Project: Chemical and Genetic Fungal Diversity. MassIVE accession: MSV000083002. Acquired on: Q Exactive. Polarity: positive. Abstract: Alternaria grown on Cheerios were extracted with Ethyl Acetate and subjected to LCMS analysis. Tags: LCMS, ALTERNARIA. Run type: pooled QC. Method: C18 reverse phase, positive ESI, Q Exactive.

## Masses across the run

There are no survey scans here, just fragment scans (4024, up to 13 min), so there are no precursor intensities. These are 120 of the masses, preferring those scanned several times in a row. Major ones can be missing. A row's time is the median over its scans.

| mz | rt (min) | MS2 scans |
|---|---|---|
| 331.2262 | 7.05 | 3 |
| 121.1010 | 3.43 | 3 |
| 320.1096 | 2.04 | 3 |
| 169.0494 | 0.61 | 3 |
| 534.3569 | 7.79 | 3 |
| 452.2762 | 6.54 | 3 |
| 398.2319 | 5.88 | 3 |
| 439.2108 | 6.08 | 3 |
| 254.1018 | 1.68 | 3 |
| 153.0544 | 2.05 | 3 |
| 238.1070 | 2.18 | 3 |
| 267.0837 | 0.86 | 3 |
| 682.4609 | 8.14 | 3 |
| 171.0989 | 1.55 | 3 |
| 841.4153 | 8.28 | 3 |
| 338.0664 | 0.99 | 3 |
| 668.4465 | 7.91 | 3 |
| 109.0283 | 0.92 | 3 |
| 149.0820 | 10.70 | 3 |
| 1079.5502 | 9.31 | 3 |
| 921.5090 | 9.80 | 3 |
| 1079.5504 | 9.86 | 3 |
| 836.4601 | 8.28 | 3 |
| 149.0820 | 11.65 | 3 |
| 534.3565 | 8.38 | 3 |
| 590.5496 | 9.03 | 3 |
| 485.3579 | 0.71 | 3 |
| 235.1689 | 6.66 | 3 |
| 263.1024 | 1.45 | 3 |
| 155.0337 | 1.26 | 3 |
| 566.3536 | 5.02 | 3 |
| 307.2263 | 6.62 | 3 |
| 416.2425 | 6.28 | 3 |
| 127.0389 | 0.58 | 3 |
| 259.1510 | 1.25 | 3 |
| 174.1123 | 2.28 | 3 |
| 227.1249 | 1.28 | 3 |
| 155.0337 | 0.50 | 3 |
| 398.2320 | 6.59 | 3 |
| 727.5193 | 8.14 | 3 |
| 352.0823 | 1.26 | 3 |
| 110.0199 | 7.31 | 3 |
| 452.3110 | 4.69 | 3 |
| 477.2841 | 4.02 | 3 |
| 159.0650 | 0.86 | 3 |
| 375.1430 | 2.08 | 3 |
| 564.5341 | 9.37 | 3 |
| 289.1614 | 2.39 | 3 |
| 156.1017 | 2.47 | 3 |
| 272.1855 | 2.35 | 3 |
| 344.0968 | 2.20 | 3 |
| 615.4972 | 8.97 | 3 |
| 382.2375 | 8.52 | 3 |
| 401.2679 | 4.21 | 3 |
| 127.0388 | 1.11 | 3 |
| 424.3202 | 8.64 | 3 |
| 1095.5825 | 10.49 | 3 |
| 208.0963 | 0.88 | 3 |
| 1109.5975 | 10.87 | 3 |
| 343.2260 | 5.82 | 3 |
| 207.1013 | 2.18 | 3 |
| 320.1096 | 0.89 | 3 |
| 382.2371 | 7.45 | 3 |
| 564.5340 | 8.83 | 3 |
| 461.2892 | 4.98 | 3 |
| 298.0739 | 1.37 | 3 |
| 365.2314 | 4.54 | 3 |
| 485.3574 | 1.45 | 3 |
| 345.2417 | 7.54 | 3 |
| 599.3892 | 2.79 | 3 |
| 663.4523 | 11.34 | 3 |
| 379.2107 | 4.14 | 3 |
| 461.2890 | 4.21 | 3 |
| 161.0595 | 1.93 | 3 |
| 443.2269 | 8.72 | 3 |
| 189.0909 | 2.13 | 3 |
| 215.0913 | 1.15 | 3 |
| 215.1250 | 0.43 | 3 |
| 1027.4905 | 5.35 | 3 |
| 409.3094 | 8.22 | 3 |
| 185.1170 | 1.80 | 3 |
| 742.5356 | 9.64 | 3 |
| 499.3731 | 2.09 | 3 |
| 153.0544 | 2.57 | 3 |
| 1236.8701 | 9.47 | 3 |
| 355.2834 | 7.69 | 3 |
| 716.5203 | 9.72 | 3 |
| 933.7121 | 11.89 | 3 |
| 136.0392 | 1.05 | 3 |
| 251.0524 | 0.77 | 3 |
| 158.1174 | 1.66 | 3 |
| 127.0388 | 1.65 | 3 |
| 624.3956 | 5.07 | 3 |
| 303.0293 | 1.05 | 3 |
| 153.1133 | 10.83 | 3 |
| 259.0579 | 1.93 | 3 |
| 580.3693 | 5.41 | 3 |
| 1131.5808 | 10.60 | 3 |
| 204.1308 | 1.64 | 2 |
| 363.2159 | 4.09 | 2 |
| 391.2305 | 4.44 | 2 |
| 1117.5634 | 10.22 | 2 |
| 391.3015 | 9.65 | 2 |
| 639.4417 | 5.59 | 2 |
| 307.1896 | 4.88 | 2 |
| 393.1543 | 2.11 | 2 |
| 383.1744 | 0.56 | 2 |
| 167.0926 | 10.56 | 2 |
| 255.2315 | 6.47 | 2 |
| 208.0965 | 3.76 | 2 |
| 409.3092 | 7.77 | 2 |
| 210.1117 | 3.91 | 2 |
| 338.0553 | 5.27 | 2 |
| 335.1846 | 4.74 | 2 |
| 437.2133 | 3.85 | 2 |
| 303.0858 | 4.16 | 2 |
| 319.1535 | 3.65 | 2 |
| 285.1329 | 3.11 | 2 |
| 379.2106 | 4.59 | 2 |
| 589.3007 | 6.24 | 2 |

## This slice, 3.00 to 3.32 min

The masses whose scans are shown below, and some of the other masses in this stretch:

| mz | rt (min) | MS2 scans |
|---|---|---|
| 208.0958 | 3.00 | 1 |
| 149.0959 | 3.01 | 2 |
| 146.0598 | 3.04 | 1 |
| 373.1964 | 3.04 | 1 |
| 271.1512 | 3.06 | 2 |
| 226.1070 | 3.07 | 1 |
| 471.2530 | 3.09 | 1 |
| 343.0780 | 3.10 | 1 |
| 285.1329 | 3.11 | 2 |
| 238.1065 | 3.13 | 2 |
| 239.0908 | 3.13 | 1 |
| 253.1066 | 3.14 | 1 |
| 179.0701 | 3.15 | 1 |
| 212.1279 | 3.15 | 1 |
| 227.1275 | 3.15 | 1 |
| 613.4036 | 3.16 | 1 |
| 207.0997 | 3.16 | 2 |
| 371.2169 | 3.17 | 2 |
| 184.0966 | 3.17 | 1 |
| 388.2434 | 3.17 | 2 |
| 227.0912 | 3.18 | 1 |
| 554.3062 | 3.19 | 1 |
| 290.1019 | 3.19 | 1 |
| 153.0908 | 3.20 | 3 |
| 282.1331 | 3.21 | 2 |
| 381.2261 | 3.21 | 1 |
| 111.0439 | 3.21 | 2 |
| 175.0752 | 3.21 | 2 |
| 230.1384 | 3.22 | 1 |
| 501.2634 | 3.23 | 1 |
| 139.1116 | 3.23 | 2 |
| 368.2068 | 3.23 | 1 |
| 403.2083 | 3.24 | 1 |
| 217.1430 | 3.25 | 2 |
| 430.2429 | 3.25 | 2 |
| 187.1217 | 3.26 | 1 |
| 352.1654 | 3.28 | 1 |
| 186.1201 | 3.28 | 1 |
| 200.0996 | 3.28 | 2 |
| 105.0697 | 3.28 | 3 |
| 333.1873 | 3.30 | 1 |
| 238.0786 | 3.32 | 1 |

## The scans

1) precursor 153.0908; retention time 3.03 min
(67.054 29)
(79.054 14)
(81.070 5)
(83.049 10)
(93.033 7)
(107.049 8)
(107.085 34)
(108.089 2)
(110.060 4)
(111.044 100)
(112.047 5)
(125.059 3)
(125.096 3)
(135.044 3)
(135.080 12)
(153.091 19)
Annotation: The ion is C9H13O2+. Estimated probability 1.00.
Assigned peaks:
- 67.054 C5H7+ (loss of C4H6O2)
- 79.054 C6H7+ (loss of C3H6O2)
- 81.070 C6H9+ (loss of C3H4O2)
- 83.049 C5H7O+ (loss of C4H6O)
- 93.033 C6H5O+ (loss of C3H8O)
- 107.049 C7H7O+ (loss of C2H6O)
- 107.085 C8H11+ (loss of CH2O2)
- 111.044 C6H7O2+ (loss of C3H6)
- 135.080 C9H11O+ (loss of H2O)
- 153.091 precursor

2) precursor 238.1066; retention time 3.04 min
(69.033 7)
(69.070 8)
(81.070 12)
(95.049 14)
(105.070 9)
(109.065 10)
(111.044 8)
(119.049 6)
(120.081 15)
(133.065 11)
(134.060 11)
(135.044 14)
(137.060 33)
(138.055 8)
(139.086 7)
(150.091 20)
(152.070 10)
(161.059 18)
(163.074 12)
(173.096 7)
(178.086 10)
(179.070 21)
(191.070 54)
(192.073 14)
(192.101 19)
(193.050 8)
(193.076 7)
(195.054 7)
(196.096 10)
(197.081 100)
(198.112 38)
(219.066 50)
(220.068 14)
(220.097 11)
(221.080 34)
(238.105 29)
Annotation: The ion is C12H16NO4+. Estimated probability 0.99.
Assigned peaks:
- 69.033 C4H5O+ (loss of C8H11NO3)
- 69.070 C5H9+ (loss of C7H7NO4)
- 81.070 C6H9+ (loss of C6H7NO4)
- 95.049 C6H7O+ (loss of C6H9NO3)
- 105.070 C8H9+ (loss of C4H7NO4)
- 109.065 C7H9O+ (loss of C5H7NO3)
- 111.044 C6H7O2+ (loss of C6H9NO2)
- 119.049 C8H7O+ (loss of C4H9NO3)
- 120.081 C8H10N+ (loss of C4H6O4)
- 133.065 C9H9O+ (loss of C3H7NO3)
- 134.060 C8H8NO+ (loss of C4H8O3)
- 135.044 C8H7O2+ (loss of C4H9NO2)
- 137.060 C8H9O2+ (loss of C4H7NO2)
- 138.055 C7H8NO2+ (loss of C5H8O2)
- 150.091 C9H12NO+ (loss of C3H4O3)
- 152.070 C8H10NO2+ (loss of C4H6O2)
- 161.059 C10H9O2+ (loss of C2H7NO2)
- 178.086 C10H12NO2+ (loss of C2H4O2)
- 179.070 C10H11O3+ (loss of C2H5NO)
- 191.070 C11H11O3+ (loss of CH5NO)
- 192.101 C11H14NO2+ (loss of CH2O2)
- 193.050 C10H9O4+ (loss of C2H7N)
- 196.096 C10H14NO3+ (loss of C2H2O)
- 197.081 C10H13O4+ (loss of C2H3N)
- 220.097 C12H14NO3+ (loss of H2O)
- 221.080 C12H13O4+ (loss of NH3)
- 238.105 precursor

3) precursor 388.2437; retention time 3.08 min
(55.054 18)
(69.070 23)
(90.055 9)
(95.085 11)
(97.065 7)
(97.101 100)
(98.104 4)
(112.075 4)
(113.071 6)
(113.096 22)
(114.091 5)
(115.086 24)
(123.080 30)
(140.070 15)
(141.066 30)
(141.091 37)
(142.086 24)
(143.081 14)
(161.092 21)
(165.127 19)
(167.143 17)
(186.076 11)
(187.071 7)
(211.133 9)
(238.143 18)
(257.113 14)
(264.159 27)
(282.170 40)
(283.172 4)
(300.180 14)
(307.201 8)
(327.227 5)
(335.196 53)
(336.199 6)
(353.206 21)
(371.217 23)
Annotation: C18H34N3O6+; most likely C18H30N2O6 as [M+NH4]+. No structure assigned. Estimated probability 0.80.
Assigned peaks:
- 55.054 C4H7+
- 69.070 C5H9+
- 90.055 C3H8NO2+
- 95.085 C7H11+
- 97.065 C6H9O+
- 97.101 C7H13+
- 112.075 C6H10NO+
- 113.071 C5H9N2O+
- 113.096 C7H13O+
- 114.091 C6H12NO+
- 115.086 C5H11N2O+
- 123.080 C8H11O+
- 140.070 C7H10NO2+
- 141.066 C6H9N2O2+
- 141.091 C8H13O2+
- 142.086 C7H12NO2+
- 143.081 C6H11N2O2+
- 161.092 C6H13N2O3+
- 165.127 C11H17O+
- 167.143 C11H19O+
- 186.076 C8H12NO4+
- 187.071 C7H11N2O4+
- 211.133 C12H19O3+ (loss of C6H15N3O3)
- 238.143 C13H20NO3+ (loss of C5H14N2O3)
- 257.113 C11H17N2O5+ (loss of C7H17NO)
- 264.159 C15H22NO3+
- 282.170 C15H24NO4+ (loss of C3H10N2O2)
- 300.180 C15H26NO5+ (loss of C3H8N2O)
- 307.201 C17H27N2O3+
- 327.227 C17H31N2O4+ (loss of CH3NO2)
- 335.196 C18H27N2O4+ (loss of 2 H2O + NH3)
- 353.206 C18H29N2O5+ (loss of H2O + NH3)
- 371.217 C18H31N2O6+ (loss of NH3)

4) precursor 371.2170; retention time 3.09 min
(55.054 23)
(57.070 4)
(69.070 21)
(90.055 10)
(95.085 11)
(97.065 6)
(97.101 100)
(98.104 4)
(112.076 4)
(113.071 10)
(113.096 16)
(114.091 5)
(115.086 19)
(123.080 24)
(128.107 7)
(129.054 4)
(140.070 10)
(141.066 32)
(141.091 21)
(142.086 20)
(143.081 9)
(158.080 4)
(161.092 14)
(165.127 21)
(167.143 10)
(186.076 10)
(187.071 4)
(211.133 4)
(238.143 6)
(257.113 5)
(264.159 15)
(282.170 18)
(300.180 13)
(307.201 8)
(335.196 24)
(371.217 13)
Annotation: Comes out with scan 3, and the two masses fit one molecule, C18H30N2O6, as [M+NH4]+ there and [M+H]+ here. So this ion is probably C18H31N2O6+.
Assigned peaks:
- 55.054 C4H7+
- 69.070 C5H9+
- 90.055 C3H8NO2+
- 95.085 C7H11+
- 97.065 C6H9O+
- 97.101 C7H13+
- 112.076 C6H10NO+
- 113.071 C5H9N2O+
- 113.096 C7H13O+
- 114.091 C6H12NO+
- 115.086 C5H11N2O+
- 123.080 C8H11O+
- 128.107 C7H14NO+
- 129.054 C6H9O3+
- 140.070 C7H10NO2+
- 141.066 C6H9N2O2+
- 141.091 C8H13O2+
- 142.086 C7H12NO2+
- 143.081 C6H11N2O2+
- 161.092 C6H13N2O3+
- 165.127 C11H17O+
- 167.143 C11H19O+
- 186.076 C8H12NO4+ (loss of C10H19NO2)
- 211.133 C12H19O3+ (loss of C6H12N2O3)
- 238.143 C13H20NO3+ (loss of C5H11NO3)
- 257.113 C11H17N2O5+ (loss of C7H14O)
- 264.159 C15H22NO3+ (loss of C3H9NO3)
- 282.170 C15H24NO4+ (loss of C3H7NO2)
- 300.180 C15H26NO5+ (loss of C3H5NO)
- 307.201 C17H27N2O3+ (loss of CH2O2 + H2O)
- 335.196 C18H27N2O4+ (loss of 2 H2O)
- 371.217 precursor

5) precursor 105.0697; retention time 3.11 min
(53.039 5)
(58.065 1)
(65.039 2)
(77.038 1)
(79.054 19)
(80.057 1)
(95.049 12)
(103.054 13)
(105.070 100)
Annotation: The ion is C8H9+.

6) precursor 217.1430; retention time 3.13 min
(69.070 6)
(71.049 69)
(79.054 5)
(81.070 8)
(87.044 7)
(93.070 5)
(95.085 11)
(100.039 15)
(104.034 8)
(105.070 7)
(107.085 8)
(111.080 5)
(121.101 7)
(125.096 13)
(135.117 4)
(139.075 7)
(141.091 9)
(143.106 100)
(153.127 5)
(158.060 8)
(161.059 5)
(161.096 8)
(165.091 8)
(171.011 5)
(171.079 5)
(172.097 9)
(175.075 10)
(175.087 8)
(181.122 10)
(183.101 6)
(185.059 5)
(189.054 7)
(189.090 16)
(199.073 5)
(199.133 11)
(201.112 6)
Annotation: C11H21O4+; most likely C11H20O4 as [M+H]+. No structure assigned. Estimated probability 0.88.
Assigned peaks:
- 69.070 C5H9+ (loss of C6H12O4)
- 71.049 C4H7O+ (loss of C7H14O3)
- 79.054 C6H7+
- 81.070 C6H9+ (loss of C5H12O4)
- 87.044 C4H7O2+ (loss of C7H14O2)
- 93.070 C7H9+
- 95.085 C7H11+ (loss of C4H10O4)
- 105.070 C8H9+
- 107.085 C8H11+
- 111.080 C7H11O+ (loss of C4H10O3)
- 121.101 C9H13+
- 125.096 C8H13O+ (loss of C3H8O3)
- 135.117 C10H15+
- 139.075 C8H11O2+
- 141.091 C8H13O2+ (loss of C3H8O2)
- 143.106 C8H15O2+ (loss of C3H6O2)
- 153.127 C10H17O+ (loss of CH2O2 + H2O)
- 165.091 C10H13O2+
- 181.122 C11H17O2+ (loss of 2 H2O)
- 183.101 C10H15O3+
- 199.133 C11H19O3+ (loss of H2O)
- 201.112 C10H17O4+ (loss of CH4)

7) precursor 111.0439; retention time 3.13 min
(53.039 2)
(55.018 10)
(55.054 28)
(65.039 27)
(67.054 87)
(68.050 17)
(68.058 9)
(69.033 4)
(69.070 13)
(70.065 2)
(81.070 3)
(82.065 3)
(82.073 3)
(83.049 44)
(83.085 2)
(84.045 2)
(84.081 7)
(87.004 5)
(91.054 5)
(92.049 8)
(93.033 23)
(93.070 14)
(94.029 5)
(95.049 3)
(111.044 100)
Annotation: The ion is C6H7O2+. Estimated probability 1.00.
Assigned peaks:
- 55.018 C3H3O+ (loss of C3H4O)
- 55.054 C4H7+ (loss of C2O2)
- 65.039 C5H5+ (loss of CH2O2)
- 67.054 C5H7+ (loss of CO2)
- 69.033 C4H5O+ (loss of C2H2O)
- 83.049 C5H7O+ (loss of CO)
- 93.033 C6H5O+ (loss of H2O)
- 111.044 precursor

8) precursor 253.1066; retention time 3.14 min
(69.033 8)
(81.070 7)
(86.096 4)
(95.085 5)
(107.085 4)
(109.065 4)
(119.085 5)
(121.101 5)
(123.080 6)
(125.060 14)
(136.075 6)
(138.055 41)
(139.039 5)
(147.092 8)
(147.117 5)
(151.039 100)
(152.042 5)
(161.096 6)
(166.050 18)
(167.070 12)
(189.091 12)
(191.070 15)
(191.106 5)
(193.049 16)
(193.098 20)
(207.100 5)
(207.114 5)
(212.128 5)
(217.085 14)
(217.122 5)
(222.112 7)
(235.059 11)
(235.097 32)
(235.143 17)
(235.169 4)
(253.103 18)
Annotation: Likely calcium adduct ion: CaC7H21N2O5+. Estimated probability 0.54.

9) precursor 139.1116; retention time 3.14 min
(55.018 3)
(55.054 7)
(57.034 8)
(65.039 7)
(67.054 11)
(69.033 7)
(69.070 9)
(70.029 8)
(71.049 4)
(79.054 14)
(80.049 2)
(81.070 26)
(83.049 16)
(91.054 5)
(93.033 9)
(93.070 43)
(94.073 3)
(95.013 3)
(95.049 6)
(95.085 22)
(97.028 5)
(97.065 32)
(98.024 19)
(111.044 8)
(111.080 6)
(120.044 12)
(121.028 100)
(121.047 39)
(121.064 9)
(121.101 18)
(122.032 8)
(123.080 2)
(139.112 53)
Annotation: C9H15O+; most likely C9H14O as [M+H]+. No structure assigned. Estimated probability 0.90.
Assigned peaks:
- 55.054 C4H7+ (loss of C5H8O)
- 57.034 C3H5O+ (loss of C6H10)
- 65.039 C5H5+ (loss of C4H10O)
- 67.054 C5H7+ (loss of C4H8O)
- 69.033 C4H5O+ (loss of C5H10)
- 69.070 C5H9+ (loss of C4H6O)
- 79.054 C6H7+ (loss of C3H8O)
- 81.070 C6H9+ (loss of C3H6O)
- 83.049 C5H7O+ (loss of C4H8)
- 91.054 C7H7+
- 93.070 C7H9+ (loss of C2H6O)
- 95.049 C6H7O+ (loss of C3H8)
- 95.085 C7H11+ (loss of C2H4O)
- 97.065 C6H9O+ (loss of C3H6)
- 111.080 C7H11O+ (loss of C2H4)
- 121.101 C9H13+ (loss of H2O)
- 139.112 precursor

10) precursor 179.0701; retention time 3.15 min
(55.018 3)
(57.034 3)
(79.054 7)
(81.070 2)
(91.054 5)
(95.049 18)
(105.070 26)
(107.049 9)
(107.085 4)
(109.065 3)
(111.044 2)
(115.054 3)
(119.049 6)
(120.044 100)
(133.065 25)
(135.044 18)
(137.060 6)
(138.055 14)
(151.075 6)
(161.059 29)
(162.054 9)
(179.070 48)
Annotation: C10H11O3+; most likely C10H10O3 as [M+H]+. No structure assigned. Estimated probability 0.84.
Assigned peaks:
- 79.054 C6H7+ (loss of C4H4O3)
- 91.054 C7H7+ (loss of C3H4O3)
- 95.049 C6H7O+ (loss of C4H4O2)
- 105.070 C8H9+ (loss of C2H2O3)
- 107.049 C7H7O+ (loss of C3H4O2)
- 119.049 C8H7O+ (loss of C2H4O2)
- 133.065 C9H9O+ (loss of CH2O2)
- 135.044 C8H7O2+ (loss of C2H4O)
- 137.060 C8H9O2+ (loss of C2H2O)
- 151.075 C9H11O2+ (loss of CO)
- 161.059 C10H9O2+ (loss of H2O)
- 179.070 precursor

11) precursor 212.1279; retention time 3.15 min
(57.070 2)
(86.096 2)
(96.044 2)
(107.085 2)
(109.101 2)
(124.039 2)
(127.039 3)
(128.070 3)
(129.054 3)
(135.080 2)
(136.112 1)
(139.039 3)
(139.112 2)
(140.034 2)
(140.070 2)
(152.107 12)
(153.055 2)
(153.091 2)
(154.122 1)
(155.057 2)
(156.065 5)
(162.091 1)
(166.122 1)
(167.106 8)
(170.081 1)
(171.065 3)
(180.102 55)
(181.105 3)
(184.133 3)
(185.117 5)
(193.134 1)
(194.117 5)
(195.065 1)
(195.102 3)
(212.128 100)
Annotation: C11H18NO3+; most likely C11H17NO3 as [M+H]+. No structure assigned. Estimated probability 0.95.
Assigned peaks:
- 57.070 C4H9+ (loss of C7H9NO3)
- 86.096 C5H12N+ (loss of C6H6O3)
- 107.085 C8H11+ (loss of C3H7NO3)
- 127.039 C6H7O3+ (loss of C5H11N)
- 128.070 C6H10NO2+ (loss of C5H8O)
- 129.054 C6H9O3+ (loss of C5H9N)
- 139.039 C7H7O3+ (loss of C4H11N)
- 140.034 C6H6NO3+ (loss of C5H12)
- 152.107 C9H14NO+ (loss of C2H4O2)
- 156.065 C7H10NO3+ (loss of C4H8)
- 167.106 C10H15O2+ (loss of CH3NO)
- 180.102 C10H14NO2+ (loss of CH4O)
- 184.133 C10H18NO2+ (loss of CO)
- 185.117 C10H17O3+ (loss of HCN)
- 194.117 C11H16NO2+ (loss of H2O)
- 195.102 C11H15O3+ (loss of NH3)
- 212.128 precursor

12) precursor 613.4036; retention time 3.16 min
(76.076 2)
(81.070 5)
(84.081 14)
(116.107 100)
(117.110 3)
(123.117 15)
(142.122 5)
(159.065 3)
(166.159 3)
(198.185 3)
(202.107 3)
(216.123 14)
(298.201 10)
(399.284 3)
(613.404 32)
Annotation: Ion formula probably C32H57N2O9+. Estimated probability 0.78.
Assigned peaks:
- 81.070 C6H9+
- 84.081 C5H10N+
- 116.107 C6H14NO+
- 123.117 C9H15+
- 142.122 C8H16NO+
- 216.123 C10H18NO4+
- 298.201 C16H28NO4+
- 613.404 precursor

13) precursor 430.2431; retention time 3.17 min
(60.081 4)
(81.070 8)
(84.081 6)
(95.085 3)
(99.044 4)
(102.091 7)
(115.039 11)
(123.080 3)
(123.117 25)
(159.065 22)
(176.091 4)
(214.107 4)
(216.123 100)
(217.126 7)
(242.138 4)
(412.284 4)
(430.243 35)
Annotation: Likely COC(=O)CCC(=O)OCCN1C(C)(C)CC(OC(=O)CCC(=O)OC)CC1(C)C (C21H35NO8, [M+H]+). Estimated probability 0.77. Class: Carboxylic acids and derivatives.
Structure candidates for C21H35NO8 [M+H]+, most likely first:
- COC(=O)CCC(=O)OCCN1C(C)(C)CC(OC(=O)CCC(=O)OC)CC1(C)C: 77%
- something else: 23%
Assigned peaks:
- 81.070 C6H9+
- 84.081 C5H10N+ tetrahydropyridinium (piperidine type)
- 102.091 C5H12NO+
- 115.039 C5H7O3+ (piece *C(=O)CCC(=O)OC)
- 123.117 C9H15+
- 159.065 C7H11O4+ (piece *CCOC(=O)CCC(=O)OC)
- 176.091 C7H14NO4+
- 214.107 C10H16NO4+
- 216.123 C10H18NO4+
- 430.243 precursor

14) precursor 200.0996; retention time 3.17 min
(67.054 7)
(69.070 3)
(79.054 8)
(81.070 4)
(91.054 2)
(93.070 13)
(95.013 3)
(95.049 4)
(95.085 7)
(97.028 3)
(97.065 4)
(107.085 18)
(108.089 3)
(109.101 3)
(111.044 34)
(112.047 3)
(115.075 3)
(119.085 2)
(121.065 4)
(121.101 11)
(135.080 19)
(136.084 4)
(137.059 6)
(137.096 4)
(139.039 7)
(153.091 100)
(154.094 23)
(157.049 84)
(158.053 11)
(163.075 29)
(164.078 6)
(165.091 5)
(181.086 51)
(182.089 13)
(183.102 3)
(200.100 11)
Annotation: C10H15O4+; most likely C10H14O4 as [M+H]+. No structure assigned. The selected precursor is its M+1 isotope peak. Estimated probability 0.92.

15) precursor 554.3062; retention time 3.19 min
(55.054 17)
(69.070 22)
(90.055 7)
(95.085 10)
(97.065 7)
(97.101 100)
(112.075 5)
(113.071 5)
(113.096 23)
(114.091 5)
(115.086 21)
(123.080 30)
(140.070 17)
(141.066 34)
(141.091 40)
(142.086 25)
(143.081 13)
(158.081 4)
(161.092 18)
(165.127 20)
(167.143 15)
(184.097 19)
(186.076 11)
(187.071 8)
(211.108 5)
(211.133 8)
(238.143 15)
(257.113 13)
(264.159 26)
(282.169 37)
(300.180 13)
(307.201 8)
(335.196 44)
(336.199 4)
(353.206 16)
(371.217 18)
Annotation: By mass alone: 167.143 C11H19O+, 165.127 C11H17O+, 161.092 C6H13N2O3+, 143.081 C6H11N2O2+, 142.086 C7H12NO2+, 141.091 C8H13O2+, 141.066 C6H9N2O2+, 140.070 C7H10NO2+, 123.080 C8H11O+, 115.086 C5H11N2O+, 113.096 C7H13O+, 113.071 C5H9N2O+, 112.075 C6H10NO+, 97.101 C7H13+, 97.065 C6H9O+, 95.085 C7H11+, 90.055 C3H8NO2+, 69.070 C5H9+, 55.054 C4H7+. Ranked ion formulas (unconfirmed): C27H44N3O9+ 0.21. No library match.

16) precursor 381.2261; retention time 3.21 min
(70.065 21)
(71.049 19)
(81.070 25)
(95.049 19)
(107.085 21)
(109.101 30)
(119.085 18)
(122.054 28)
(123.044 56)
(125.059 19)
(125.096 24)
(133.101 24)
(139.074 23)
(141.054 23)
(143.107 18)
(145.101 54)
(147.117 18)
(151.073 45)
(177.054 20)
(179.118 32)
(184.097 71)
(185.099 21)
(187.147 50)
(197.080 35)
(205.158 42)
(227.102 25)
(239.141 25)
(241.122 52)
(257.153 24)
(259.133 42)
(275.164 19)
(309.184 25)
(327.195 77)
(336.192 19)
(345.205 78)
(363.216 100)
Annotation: Neutral losses: H2O to 363.216, 2 H2O to 345.205, 3 H2O to 327.195. By mass alone: 147.117 C11H15+, 145.101 C11H13+, 143.107 C8H15O2+, 141.054 C7H9O3+, 133.101 C10H13+, 125.096 C8H13O+, 125.059 C7H9O2+, 123.044 C7H7O2+, 119.085 C9H11+, 109.101 C8H13+, 107.085 C8H11+, 95.049 C6H7O+, 81.070 C6H9+, 71.049 C4H7O+, 70.065 C4H8N+. Possible markers: 70.065 (proline immonium). No formula scored well. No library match.

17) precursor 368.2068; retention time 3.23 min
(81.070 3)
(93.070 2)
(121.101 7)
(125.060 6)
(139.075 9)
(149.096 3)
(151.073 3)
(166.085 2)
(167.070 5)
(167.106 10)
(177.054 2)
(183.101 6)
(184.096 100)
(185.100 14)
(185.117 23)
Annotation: Ion formula probably C19H30NO6+. Estimated probability 0.78.
Assigned peaks:
- 121.101 C9H13+
- 125.060 C7H9O2+
- 139.075 C8H11O2+
- 167.070 C9H11O3+
- 167.106 C10H15O2+
- 183.101 C10H15O3+ (loss of C9H15NO3)
- 184.096 C9H14NO3+ (loss of C10H16O3)
- 185.117 C10H17O3+ (loss of C9H13NO3)

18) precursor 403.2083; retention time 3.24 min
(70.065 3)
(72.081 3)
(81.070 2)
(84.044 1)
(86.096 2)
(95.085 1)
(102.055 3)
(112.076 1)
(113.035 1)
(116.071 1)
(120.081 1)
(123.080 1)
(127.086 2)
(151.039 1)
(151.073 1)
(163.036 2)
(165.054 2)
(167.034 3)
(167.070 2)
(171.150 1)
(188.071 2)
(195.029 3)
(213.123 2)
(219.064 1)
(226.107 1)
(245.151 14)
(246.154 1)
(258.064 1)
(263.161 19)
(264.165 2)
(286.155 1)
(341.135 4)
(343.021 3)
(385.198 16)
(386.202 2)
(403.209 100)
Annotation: Neutral losses: H2O to 385.198. Ranked ion formulas (unconfirmed): C19H27N6O4+ 0.75. Top candidate: [M+H]+ of C19H26N6O4. Assuming C19H27N6O4+: peaks explained: 385.198 C19H25N6O3+, 341.135 C16H17N6O3+, 286.155 C16H20N3O2+, 263.161 C12H19N6O+, 245.151 C12H17N6+, 226.107 C11H16NO4+, 213.123 C10H17N2O3+, 188.071 C11H10NO2+, 171.150 C9H19N2O+, 167.070 C9H11O3+, 167.034 C8H7O4+, 165.054 C9H9O3+, 151.039 C8H7O3+, 127.086 C6H11N2O+, 123.080 C8H11O+, 120.081 C8H10N+, 116.071 C5H10NO2+, 113.035 C4H5N2O2+, 112.076 C6H10NO+, 102.055 C4H8NO2+, 95.085 C7H11+, 86.096 C5H12N+, 84.044 C4H6NO+, 81.070 C6H9+, 72.081 C4H10N+, 70.065 C4H8N+. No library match.

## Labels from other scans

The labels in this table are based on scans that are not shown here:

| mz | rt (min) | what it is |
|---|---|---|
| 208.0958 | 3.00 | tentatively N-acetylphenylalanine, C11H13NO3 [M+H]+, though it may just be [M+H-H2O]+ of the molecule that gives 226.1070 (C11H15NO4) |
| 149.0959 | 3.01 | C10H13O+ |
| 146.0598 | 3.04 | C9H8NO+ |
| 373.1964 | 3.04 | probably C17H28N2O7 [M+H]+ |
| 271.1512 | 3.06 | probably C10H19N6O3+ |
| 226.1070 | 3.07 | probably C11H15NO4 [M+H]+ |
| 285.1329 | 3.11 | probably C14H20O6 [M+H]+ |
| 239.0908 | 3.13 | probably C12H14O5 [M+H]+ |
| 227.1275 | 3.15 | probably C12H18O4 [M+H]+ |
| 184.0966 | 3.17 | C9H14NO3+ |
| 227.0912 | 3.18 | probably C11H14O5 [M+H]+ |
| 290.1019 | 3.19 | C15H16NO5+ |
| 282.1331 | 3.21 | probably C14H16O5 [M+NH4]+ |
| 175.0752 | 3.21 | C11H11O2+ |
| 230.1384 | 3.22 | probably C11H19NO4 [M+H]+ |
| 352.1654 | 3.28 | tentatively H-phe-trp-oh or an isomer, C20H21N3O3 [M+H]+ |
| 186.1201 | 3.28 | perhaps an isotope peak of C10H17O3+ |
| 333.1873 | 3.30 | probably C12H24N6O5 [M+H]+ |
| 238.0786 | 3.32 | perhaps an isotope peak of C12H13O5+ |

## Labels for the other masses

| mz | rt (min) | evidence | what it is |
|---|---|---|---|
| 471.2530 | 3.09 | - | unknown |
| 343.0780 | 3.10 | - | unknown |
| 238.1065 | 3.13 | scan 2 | C12H16NO4+ |
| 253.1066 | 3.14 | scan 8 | probably a calcium adduct ion |
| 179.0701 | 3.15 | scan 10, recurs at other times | probably C10H10O3 [M+H]+ (perhaps background, or a peak's tail) |
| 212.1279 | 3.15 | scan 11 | probably C11H17NO3 [M+H]+ |
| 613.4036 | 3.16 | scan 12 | tentatively C32H57N2O9+ |
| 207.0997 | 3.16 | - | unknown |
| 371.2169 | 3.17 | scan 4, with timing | probably [M+H]+ of the molecule that gives 388.2434 (C18H30N2O6) |
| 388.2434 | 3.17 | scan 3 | probably C18H30N2O6 [M+NH4]+ |
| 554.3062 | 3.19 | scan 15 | unknown |
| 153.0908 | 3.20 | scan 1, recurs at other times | C9H13O2+ (perhaps background, or a peak's tail) |
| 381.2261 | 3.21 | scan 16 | unknown |
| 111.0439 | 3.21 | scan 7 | C6H7O2+ |
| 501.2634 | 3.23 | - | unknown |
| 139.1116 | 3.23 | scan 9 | probably C9H14O [M+H]+ |
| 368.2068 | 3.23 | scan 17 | tentatively C19H30NO6+ |
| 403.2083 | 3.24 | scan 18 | unknown |
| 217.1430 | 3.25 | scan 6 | probably C11H20O4 [M+H]+ |
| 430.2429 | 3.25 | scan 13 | likely COC(=O)CCC(=O)OCCN1C(C)(C)CC(OC(=O)CCC(=O)OC)CC1(C)C, C21H35NO8 [M+H]+, usually a lab contaminant |
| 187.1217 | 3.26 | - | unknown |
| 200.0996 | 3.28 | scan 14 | perhaps an isotope peak of C10H15O4+ |
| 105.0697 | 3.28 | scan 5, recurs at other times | probably C8H9+ (perhaps background, or a peak's tail) |

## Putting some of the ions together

- At 3.17 min, 2 masses probably come from one molecule, C18H30N2O6: 388.2434 [M+NH4]+ and 371.2169 [M+H]+.